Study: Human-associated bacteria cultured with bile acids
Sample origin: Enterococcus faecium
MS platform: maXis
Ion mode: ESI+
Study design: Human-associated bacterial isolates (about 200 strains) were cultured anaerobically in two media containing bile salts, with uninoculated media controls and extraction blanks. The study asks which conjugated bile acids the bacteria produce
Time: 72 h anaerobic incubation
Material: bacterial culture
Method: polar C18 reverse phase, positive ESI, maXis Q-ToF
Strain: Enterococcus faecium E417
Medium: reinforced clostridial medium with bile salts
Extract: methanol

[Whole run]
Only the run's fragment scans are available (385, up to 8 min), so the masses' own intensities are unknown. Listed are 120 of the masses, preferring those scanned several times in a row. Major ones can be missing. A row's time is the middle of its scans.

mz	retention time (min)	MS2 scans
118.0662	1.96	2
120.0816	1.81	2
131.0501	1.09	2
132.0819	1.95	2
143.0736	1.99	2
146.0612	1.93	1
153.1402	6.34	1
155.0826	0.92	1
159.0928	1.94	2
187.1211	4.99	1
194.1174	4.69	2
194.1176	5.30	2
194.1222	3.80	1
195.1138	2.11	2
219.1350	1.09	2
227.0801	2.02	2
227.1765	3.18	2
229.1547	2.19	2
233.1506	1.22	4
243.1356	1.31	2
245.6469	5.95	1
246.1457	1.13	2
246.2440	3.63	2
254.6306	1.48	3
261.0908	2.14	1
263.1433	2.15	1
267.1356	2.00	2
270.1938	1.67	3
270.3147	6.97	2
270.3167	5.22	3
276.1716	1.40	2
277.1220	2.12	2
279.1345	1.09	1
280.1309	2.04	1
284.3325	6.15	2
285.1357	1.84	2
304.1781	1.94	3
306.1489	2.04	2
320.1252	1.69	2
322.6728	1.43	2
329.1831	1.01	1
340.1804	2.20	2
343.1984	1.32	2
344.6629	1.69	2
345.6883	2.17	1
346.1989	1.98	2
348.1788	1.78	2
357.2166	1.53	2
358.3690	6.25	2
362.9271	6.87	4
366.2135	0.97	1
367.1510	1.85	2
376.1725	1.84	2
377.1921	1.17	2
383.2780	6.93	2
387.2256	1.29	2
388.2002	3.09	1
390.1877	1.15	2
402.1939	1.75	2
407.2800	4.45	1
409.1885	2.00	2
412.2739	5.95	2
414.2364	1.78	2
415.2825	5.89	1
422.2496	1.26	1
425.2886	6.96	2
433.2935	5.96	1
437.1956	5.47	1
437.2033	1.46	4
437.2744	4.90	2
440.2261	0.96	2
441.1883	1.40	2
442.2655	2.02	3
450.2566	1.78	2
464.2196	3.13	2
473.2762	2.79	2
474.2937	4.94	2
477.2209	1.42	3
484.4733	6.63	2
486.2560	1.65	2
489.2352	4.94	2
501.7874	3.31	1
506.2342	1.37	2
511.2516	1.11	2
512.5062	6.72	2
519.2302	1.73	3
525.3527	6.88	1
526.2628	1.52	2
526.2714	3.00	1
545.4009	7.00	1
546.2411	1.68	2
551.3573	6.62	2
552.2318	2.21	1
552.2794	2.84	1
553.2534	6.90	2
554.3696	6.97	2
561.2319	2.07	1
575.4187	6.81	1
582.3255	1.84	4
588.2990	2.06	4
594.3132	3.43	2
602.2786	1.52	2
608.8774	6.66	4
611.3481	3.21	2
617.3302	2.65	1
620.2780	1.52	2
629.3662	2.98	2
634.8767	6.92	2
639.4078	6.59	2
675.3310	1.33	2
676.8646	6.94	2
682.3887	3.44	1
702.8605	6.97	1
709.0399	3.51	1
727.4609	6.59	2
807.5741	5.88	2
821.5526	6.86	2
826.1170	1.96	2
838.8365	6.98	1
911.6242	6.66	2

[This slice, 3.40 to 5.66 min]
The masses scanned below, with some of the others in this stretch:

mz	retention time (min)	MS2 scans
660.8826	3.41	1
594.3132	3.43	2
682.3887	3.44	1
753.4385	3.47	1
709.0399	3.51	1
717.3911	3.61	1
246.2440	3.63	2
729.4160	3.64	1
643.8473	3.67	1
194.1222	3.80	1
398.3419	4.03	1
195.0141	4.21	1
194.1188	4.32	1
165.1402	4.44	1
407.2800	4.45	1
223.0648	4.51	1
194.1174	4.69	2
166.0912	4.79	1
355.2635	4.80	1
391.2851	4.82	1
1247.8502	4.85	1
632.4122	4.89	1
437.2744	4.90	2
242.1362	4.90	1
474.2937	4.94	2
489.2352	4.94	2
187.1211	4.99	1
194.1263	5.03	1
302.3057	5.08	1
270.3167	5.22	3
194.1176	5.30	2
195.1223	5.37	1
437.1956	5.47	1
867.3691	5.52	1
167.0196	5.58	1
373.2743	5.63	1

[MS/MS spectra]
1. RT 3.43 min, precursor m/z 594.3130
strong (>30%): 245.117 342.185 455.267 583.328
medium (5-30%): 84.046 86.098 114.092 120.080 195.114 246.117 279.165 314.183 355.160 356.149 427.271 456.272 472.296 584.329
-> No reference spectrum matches. No formula scored well. Low-mass fragments fit 120.080 C8H10N+, 114.092 C6H12NO+.

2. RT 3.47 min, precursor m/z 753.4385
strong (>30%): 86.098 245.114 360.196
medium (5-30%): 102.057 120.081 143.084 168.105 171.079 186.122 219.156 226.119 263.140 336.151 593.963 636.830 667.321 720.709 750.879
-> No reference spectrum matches. No formula scored well. Low-mass fragments fit 120.081 C8H10N+.

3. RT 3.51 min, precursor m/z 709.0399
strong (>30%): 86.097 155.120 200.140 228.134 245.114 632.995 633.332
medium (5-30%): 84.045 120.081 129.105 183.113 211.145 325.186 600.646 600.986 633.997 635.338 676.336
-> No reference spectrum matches. No formula scored well. Low-mass fragments fit 120.081 C8H10N+, 86.097 C5H12N+, 84.045 C4H6NO+.

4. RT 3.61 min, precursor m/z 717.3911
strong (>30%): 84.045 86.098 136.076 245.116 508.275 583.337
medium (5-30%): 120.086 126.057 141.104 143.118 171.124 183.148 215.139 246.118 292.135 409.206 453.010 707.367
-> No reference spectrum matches. No formula scored well. Low-mass fragments fit 143.118 C7H15N2O+, 136.076 C8H10NO+.

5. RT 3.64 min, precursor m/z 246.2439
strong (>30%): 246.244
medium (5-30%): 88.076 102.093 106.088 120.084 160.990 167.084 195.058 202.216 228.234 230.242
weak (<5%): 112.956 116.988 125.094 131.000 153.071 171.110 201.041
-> The ion is C14H32NO2+. This scan alone may not settle the call.

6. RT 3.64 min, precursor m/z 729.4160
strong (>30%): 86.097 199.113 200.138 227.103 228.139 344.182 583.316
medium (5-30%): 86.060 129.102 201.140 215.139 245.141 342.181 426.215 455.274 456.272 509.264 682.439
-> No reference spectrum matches. No formula scored well. Low-mass fragments fit 86.060 C4H8NO+.

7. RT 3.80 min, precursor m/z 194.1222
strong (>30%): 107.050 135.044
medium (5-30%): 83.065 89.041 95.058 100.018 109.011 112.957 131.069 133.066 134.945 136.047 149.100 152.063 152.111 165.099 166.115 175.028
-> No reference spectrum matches. No formula scored well. Mass differences fit CH3NO to 149.100.

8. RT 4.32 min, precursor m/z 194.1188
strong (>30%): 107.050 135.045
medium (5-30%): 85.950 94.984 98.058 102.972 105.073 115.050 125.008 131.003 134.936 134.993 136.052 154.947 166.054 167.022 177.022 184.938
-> The ion is C11H16NO2+. This scan alone may not settle the call.

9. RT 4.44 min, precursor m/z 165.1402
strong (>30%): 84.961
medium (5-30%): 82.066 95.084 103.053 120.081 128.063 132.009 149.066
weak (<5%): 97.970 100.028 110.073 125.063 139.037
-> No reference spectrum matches. No formula scored well. Low-mass fragments fit 120.081 C8H10N+, 82.066 C5H8N+.

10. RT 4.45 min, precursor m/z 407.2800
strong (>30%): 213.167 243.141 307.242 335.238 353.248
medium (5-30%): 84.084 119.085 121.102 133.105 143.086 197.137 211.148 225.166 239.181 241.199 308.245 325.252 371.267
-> C24H39O5+; most likely C24H38O5 as [M+H]+. No structure assigned.

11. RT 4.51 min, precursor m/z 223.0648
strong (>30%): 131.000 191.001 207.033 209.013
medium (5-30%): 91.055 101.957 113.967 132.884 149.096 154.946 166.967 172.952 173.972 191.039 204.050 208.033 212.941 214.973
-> Ion formula probably C9H19S3+. This scan alone may not settle the call. Some main peaks are unassigned, so the spectrum may be mixed.

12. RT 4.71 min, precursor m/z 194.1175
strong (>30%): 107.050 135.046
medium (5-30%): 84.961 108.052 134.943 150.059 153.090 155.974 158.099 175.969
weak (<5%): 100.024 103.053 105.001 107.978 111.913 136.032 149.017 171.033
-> The ion is C11H16NO2+. This scan alone may not settle the call. Some main peaks are unassigned, so the spectrum may be mixed.

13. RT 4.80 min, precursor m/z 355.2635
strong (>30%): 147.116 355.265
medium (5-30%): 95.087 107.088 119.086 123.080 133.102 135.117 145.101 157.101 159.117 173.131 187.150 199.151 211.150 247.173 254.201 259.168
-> The ion is C24H35O2+.

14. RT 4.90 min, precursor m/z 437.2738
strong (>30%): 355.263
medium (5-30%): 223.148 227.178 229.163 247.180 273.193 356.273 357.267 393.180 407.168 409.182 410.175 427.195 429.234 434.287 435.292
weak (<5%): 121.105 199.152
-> Ion formula probably C25H41O4S+. This scan alone may not settle the call. Estimated probability 0.74.
Peak formulas, by exact mass:
m/z 355.263 C24H35O2+
m/z 229.163 C13H25OS+
m/z 227.178 C17H23+
m/z 223.148 C17H19+
m/z 199.152 C12H23S+

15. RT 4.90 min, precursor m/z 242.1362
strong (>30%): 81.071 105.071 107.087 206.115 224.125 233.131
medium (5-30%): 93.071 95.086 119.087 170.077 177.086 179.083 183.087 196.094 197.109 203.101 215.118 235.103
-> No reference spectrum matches. No formula scored well. Mass differences fit H2O to 224.125, 2 H2O to 206.115, C2H6O to 196.094.

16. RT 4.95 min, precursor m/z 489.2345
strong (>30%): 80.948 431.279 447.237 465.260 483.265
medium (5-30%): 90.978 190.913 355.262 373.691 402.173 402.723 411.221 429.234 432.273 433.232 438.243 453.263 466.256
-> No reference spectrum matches. No formula scored well.

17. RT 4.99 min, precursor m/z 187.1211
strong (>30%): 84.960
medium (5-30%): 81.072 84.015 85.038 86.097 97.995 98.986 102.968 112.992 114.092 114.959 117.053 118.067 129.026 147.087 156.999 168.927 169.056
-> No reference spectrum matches. No formula scored well. Low-mass fragments fit 86.097 C5H12N+.

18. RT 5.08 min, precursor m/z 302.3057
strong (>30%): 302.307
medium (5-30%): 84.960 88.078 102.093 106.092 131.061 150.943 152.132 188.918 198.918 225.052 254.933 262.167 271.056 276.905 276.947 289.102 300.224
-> Ion formula probably C18H40NO2+.

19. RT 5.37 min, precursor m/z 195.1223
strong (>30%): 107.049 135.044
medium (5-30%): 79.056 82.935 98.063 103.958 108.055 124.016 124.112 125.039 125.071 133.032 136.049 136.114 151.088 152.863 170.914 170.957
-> Ion formula probably C11H16NO2+. The selected precursor is its M+1 isotope peak. Estimated probability 0.78.

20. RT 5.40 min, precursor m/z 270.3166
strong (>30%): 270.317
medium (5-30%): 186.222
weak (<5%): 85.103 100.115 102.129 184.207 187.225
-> The ion is C18H40N+. Estimated probability 0.97. Likely class: Organonitrogen compounds. This scan alone may not settle the call.
Peak formulas, by exact mass:
m/z 270.317 C18H40N+ (precursor)
m/z 186.222 C12H28N+ loss of C6H12

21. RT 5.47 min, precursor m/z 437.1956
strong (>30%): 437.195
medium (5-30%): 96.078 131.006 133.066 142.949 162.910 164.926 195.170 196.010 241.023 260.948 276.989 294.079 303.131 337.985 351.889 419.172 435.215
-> Ion formula probably C24H30NaO6+. This scan alone may not settle the call.

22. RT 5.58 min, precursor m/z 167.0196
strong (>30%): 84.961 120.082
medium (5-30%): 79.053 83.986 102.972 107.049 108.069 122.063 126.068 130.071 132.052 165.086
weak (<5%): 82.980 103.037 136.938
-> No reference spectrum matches. No formula scored well.

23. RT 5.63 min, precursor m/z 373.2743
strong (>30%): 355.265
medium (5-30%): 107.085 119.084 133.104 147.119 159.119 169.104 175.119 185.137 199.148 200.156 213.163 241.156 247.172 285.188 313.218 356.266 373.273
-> The ion is C24H37O3+.

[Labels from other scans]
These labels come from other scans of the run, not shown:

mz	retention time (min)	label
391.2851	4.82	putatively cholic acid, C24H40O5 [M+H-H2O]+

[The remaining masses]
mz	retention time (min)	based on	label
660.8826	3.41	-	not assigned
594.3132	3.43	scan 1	not assigned
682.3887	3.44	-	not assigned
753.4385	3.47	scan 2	not assigned
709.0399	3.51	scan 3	not assigned
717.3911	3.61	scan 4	not assigned
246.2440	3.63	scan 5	probably C14H32NO2+
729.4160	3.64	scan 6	not assigned
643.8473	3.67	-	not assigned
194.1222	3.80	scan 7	not assigned
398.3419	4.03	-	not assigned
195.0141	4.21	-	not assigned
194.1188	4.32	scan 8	probably C11H16NO2+
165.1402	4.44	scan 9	not assigned
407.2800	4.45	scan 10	probably C24H38O5 [M+H]+
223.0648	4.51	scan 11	tentatively C9H19S3+ (the spectrum may be mixed)
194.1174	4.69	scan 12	probably C11H16NO2+ (the spectrum may be mixed)
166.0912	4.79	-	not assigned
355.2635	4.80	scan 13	probably C24H35O2+
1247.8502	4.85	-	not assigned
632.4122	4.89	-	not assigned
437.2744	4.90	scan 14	tentatively C25H41O4S+
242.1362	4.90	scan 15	not assigned
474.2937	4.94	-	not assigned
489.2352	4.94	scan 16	not assigned
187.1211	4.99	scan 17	not assigned
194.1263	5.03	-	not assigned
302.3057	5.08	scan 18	tentatively C18H40NO2+
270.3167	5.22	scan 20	probably C18H40N+
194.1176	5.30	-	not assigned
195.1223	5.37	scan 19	perhaps an isotope peak of C11H16NO2+
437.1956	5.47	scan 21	tentatively C24H30NaO6+
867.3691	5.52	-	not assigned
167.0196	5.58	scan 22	not assigned
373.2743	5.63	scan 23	probably C24H37O3+